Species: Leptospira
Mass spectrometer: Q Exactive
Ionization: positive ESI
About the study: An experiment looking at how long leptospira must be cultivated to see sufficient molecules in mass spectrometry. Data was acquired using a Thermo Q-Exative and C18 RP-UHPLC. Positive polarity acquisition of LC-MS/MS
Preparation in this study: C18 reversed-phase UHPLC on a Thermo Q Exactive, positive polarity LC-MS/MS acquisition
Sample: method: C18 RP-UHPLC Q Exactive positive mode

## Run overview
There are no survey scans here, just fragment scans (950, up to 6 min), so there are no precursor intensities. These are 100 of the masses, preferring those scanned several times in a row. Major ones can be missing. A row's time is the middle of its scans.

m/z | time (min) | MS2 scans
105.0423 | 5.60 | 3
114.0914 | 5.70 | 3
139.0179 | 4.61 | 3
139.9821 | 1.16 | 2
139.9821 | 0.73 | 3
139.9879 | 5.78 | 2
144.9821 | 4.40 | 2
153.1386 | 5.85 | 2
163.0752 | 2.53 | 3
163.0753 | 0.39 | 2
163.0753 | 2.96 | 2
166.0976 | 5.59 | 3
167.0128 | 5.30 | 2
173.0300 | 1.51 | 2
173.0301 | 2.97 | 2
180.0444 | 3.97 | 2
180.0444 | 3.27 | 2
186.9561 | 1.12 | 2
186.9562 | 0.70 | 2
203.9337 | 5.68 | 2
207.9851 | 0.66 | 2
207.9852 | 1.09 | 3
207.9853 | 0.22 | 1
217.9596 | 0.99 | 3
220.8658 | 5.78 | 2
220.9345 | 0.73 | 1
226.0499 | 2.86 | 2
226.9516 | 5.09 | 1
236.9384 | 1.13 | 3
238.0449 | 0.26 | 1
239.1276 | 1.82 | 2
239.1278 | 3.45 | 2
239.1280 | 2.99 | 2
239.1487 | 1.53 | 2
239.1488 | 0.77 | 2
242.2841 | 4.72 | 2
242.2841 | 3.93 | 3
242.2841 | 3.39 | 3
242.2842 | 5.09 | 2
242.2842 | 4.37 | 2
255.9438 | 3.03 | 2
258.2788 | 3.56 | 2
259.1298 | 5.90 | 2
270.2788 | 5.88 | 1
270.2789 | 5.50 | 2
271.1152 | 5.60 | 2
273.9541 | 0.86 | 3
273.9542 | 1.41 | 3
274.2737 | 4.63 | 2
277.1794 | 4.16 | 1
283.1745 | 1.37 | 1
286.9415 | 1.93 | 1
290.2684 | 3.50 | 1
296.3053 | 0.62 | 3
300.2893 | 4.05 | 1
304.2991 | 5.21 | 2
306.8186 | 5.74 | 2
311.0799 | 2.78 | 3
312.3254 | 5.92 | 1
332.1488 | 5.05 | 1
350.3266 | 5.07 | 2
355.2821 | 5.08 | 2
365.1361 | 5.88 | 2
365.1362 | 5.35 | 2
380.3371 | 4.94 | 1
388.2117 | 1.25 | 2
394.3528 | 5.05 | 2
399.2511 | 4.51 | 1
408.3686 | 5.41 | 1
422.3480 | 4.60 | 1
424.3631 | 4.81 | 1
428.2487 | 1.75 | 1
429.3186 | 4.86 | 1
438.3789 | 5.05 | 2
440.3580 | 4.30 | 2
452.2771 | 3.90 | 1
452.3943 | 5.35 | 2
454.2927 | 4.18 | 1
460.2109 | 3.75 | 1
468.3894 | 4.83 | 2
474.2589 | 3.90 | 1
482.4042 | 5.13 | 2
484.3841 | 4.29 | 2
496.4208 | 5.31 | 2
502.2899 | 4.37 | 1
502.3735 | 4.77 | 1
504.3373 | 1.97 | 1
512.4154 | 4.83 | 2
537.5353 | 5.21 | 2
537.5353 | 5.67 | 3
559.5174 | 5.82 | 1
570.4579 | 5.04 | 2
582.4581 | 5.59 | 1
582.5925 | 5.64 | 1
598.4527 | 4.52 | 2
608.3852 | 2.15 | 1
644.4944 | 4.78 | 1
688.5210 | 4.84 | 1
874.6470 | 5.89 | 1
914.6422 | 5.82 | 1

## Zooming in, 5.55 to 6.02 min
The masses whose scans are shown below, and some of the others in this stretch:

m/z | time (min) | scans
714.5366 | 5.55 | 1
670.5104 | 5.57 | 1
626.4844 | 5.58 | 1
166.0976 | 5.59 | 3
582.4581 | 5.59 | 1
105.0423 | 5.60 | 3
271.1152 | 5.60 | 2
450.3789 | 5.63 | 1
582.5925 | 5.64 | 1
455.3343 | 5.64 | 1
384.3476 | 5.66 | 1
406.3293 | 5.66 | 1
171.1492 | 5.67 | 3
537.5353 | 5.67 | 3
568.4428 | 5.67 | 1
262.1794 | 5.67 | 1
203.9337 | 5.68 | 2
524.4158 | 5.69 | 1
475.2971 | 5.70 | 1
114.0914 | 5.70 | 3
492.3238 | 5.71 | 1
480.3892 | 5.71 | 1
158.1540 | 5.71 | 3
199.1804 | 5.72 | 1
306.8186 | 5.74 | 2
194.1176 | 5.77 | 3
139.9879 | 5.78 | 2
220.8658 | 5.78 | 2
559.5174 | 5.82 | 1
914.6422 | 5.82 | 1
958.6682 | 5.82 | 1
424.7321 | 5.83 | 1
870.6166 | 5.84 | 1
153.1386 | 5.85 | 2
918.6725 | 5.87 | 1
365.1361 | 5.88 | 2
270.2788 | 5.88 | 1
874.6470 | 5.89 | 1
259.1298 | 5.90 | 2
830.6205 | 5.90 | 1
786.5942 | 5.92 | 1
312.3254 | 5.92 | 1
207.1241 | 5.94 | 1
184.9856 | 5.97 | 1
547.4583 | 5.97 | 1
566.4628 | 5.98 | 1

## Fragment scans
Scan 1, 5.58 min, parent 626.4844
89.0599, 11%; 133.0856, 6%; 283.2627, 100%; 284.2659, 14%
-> Likely CCCCCCCCCCCCCCCC(=O)OCCOCCOCCOCCOCCOCCOCCOCCO or a close isomer (C32H64O10, [M+NH4]+). Estimated probability 0.79.
Annotated peaks: 283.2627: C18H35O2+; 133.0856: C6H13O3+; 89.0599: C4H9O2+

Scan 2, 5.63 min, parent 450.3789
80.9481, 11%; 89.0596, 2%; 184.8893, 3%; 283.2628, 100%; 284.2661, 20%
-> Ion formula C24H52NO6+; adduct and structure open. Much of the strong signal is not assigned to this ion.

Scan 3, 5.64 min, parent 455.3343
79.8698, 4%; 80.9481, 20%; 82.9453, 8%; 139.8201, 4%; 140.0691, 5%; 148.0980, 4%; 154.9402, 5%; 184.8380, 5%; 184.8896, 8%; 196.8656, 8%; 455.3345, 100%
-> Ion formula C24H48NaO6+; adduct and structure open. This ion alone may not settle the call.

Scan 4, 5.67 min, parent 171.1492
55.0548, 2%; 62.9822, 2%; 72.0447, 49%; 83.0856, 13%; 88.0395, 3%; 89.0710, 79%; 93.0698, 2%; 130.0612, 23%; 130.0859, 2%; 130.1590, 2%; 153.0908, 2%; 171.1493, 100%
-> [M+H]+ of C9H18N2O; best candidate, uncertain: 3-Cyclohexyl-1,1-dimethylurea, CN(C)C(=O)NC1CCCCC1. Estimated probability 0.53.
Chance of each structure for C9H18N2O [M+H]+: 0.53 3-Cyclohexyl-1,1-dimethylurea, CN(C)C(=O)NC1CCCCC1; 0.47 other
Annotated peaks: 171.1493: precursor; 89.0710: C3H9N2O+ (C6H10 lost); 83.0856: C6H11+ (C3H8N2O lost); 72.0447: C3H6NO+ (C6H13N lost)

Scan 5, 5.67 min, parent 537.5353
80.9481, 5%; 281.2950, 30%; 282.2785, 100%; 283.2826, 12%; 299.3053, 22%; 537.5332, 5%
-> [M+H]+ of C34H68N2O2; a weak lead is N-[2-(hexadecanoylamino)ethyl]hexadecanamide, CCCCCCCCCCCCCCCC(=O)NCCNC(=O)CCCCCCCCCCCCCCC or something close to it. Estimated probability 0.68.
Annotated peaks: 537.5332: precursor; 299.3053: C18H39N2O+; 282.2785: C18H36NO+; 281.2950: C18H37N2+

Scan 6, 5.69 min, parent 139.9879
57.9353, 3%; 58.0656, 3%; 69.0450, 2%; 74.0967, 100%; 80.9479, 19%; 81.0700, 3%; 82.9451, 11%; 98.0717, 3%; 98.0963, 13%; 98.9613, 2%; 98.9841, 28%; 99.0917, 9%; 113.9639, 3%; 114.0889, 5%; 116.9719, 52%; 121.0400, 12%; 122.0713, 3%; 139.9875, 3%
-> No confident match or formula.

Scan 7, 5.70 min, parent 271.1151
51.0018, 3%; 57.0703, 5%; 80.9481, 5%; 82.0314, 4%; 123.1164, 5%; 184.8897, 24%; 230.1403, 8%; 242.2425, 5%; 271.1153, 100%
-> Low-mass fragments fit 57.0703 C4H9+.

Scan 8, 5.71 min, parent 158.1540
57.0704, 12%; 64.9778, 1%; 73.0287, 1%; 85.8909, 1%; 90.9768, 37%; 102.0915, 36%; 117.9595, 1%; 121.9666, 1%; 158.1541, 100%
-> Likely formula C9H19NO ([M+H]+, ion C9H20NO+). Estimated probability 0.99.
Annotated peaks: 158.1541: precursor; 102.0915: C5H12NO+ (C4H8 lost); 57.0704: C4H9+

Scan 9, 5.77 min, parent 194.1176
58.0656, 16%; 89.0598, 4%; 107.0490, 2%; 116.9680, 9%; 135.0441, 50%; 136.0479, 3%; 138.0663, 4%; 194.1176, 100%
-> [M]+ of C11H16NO2; best candidate, uncertain: (4-carboxyphenyl)methyl-trimethylazanium, C[N+](C)(C)Cc1ccc(C(=O)O)cc1. Estimated probability 0.56.
Chance of each structure for C11H16NO2 [M]+: 0.56 (4-carboxyphenyl)methyl-trimethylazanium, C[N+](C)(C)Cc1ccc(C(=O)O)cc1; 0.06 (3-carboxyphenyl)methyl-trimethylazanium, C[N+](C)(C)Cc1cccc(C(=O)O)c1; 0.38 other
Annotated peaks: 194.1176: precursor; 135.0441: C8H7O2+ (C3H9N lost); 107.0490: C7H7O+ (C4H9NO lost); 58.0656: C3H8N+

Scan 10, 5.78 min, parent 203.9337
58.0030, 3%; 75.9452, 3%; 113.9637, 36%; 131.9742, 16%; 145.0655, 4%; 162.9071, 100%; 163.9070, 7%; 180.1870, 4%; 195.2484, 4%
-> Likely inorganic or metal-containing ion. Estimated probability 0.80.

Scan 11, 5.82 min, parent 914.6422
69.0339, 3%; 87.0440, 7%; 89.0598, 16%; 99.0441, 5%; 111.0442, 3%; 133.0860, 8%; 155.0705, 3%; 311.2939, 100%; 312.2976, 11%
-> Low-mass fragments fit 133.0860 C6H13O3+, 99.0441 C5H7O2+, 89.0598 C4H9O2+, 87.0440 C4H7O2+.

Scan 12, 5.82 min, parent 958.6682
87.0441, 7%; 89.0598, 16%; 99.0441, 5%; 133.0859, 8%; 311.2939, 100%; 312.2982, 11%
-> Low-mass fragments fit 133.0859 C6H13O3+, 99.0441 C5H7O2+, 89.0598 C4H9O2+, 87.0441 C4H7O2+.

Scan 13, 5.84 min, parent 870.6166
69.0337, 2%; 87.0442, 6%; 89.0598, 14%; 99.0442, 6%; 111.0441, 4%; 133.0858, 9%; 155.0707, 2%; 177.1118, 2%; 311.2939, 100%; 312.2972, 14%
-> Low-mass fragments fit 133.0858 C6H13O3+, 99.0442 C5H7O2+, 89.0598 C4H9O2+, 87.0442 C4H7O2+.

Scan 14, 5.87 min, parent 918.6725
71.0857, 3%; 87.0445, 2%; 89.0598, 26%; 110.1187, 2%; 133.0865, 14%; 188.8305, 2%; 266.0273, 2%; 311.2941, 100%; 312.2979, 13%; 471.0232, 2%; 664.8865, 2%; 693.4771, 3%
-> [M+NH4]+ of C46H92O16; a weak lead is CCCCCCCCCCCCCCCCCC(=O)OCCOCCOCCOCCOCCOCCOCCOCCOCCOCCOCCOCCOCCOCCO or something close to it. Estimated probability 0.70.
Annotated peaks: 311.2941: C20H39O2+; 133.0865: C6H13O3+; 89.0598: C4H9O2+

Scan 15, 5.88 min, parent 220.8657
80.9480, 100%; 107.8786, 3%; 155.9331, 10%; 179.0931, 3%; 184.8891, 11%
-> Likely inorganic or metal-containing ion. A better scan would help confirm this. Estimated probability 0.78.

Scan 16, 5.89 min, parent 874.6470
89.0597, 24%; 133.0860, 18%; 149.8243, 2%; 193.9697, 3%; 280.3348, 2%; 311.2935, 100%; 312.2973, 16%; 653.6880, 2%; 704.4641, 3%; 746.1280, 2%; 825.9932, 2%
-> Likely formula C44H88O15 ([M+NH4]+, ion C44H92NO15+). Estimated probability 0.88.
Chance of each structure for C44H88O15 [M+NH4]+: 0.22 CCCCCCCCCCCCCCCCCC(=O)OCCOCCOCCOCCOCCOCCOCCOCCOCCOCCOCCOCCOCCO (in silico); 0.78 other
Annotated peaks: 311.2935: C20H39O2+; 133.0860: C6H13O3+; 89.0597: C4H9O2+

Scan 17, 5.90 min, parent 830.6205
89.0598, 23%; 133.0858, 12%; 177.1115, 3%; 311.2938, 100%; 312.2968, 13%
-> Likely CCCCCCCCCCCCCCCCCC(=O)OCCOCCOCCOCCOCCOCCOCCOCCOCCOCCOCCOCCO or a close isomer (C42H84O14, [M+NH4]+). Estimated probability 0.73. Likely class: Fatty Acyls.
Annotated peaks: 311.2938: C20H39O2+; 133.0858: C6H13O3+; 89.0598: C4H9O2+

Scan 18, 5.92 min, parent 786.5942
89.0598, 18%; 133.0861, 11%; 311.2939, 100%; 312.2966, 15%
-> [M+NH4]+ of C40H80O13; a weak lead is CCCCCCCCCCCCCCCCCC(=O)OCCOCCOCCOCCOCCOCCOCCOCCOCCOCCOCCO or something close to it. Estimated probability 0.68.
Annotated peaks: 311.2939: C20H39O2+; 133.0861: C6H13O3+; 89.0598: C4H9O2+

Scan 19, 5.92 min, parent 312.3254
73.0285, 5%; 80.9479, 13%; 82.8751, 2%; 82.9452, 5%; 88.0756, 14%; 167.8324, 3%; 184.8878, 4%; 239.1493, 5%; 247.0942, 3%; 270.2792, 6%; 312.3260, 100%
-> Ion formula probably C20H42NO+.

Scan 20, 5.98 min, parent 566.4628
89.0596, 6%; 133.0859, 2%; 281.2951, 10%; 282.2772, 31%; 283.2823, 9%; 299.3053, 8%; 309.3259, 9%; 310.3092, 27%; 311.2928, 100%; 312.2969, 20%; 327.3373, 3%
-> Ion formula probably C30H64NO8+. The call may need more than this one scan.

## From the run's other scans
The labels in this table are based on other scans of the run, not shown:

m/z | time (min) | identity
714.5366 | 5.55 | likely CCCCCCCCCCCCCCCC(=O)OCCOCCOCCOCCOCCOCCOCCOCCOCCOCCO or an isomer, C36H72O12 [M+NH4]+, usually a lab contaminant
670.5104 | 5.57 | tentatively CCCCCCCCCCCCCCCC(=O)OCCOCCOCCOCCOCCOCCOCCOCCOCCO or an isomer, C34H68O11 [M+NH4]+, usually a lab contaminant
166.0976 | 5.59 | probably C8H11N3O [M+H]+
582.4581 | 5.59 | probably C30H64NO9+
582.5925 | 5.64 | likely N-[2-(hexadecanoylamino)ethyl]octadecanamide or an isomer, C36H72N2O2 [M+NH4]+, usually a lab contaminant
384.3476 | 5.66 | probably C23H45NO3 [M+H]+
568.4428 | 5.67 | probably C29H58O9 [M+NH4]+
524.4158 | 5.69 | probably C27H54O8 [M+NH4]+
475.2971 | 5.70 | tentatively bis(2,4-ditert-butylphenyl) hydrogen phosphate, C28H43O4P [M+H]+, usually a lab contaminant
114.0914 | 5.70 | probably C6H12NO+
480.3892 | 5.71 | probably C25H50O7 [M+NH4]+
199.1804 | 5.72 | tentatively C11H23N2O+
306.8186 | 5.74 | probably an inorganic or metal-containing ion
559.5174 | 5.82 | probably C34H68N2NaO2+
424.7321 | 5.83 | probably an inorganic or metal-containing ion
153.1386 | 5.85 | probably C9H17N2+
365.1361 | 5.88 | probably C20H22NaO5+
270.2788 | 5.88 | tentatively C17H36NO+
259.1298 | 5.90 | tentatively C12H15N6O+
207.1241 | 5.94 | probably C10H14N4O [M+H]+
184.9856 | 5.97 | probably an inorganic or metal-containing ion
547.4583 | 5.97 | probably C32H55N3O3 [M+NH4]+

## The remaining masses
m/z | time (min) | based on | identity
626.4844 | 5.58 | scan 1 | likely CCCCCCCCCCCCCCCC(=O)OCCOCCOCCOCCOCCOCCOCCOCCO or an isomer, C32H64O10 [M+NH4]+, usually a lab contaminant
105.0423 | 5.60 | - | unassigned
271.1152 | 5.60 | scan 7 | unassigned
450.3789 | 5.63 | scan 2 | probably C24H52NO6+ (the spectrum may be mixed)
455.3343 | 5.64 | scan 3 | probably C24H48NaO6+
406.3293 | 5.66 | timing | probably [M+Na]+ of the molecule that gives 384.3476 (C23H45NO3)
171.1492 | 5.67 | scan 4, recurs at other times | tentatively 3-Cyclohexyl-1,1-dimethylurea, C9H18N2O [M+H]+ (perhaps background, or a peak's tail)
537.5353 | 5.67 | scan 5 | tentatively N-[2-(hexadecanoylamino)ethyl]hexadecanamide or an isomer, C34H68N2O2 [M+H]+, usually a lab contaminant
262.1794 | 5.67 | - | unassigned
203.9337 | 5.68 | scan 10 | probably an inorganic or metal-containing ion
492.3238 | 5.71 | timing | probably [M+NH4]+ of the molecule that gives 475.2971 (C28H43O4P), usually a lab contaminant
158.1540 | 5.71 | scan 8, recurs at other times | probably C9H19NO [M+H]+ (perhaps background, or a peak's tail)
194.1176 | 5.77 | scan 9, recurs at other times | tentatively (4-carboxyphenyl)methyl-trimethylazanium, C11H16NO2 [M]+, usually a lab contaminant (perhaps background, or a peak's tail)
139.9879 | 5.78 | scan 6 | unassigned
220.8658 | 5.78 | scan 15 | probably an inorganic or metal-containing ion
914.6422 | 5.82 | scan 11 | unassigned
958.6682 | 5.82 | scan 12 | unassigned
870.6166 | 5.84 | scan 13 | unassigned
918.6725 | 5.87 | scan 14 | tentatively CCCCCCCCCCCCCCCCCC(=O)OCCOCCOCCOCCOCCOCCOCCOCCOCCOCCOCCOCCOCCOCCO or an isomer, C46H92O16 [M+NH4]+, usually a lab contaminant
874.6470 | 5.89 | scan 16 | probably C44H88O15 [M+NH4]+
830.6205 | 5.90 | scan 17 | likely CCCCCCCCCCCCCCCCCC(=O)OCCOCCOCCOCCOCCOCCOCCOCCOCCOCCOCCOCCO or an isomer, C42H84O14 [M+NH4]+, usually a lab contaminant
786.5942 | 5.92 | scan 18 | tentatively CCCCCCCCCCCCCCCCCC(=O)OCCOCCOCCOCCOCCOCCOCCOCCOCCOCCOCCO or an isomer, C40H80O13 [M+NH4]+, usually a lab contaminant
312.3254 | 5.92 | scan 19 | tentatively C20H42NO+
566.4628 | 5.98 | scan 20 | tentatively C30H64NO8+

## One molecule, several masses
- At 5.66 min, 2 masses probably come from one molecule, C23H45NO3: 384.3476 [M+H]+ and 406.3293 [M+Na]+.
- At 5.70 min, 2 masses probably come from one molecule, tentatively bis(2,4-ditert-butylphenyl) hydrogen phosphate (C28H43O4P), usually a lab contaminant: 475.2971 [M+H]+ and 492.3238 [M+NH4]+.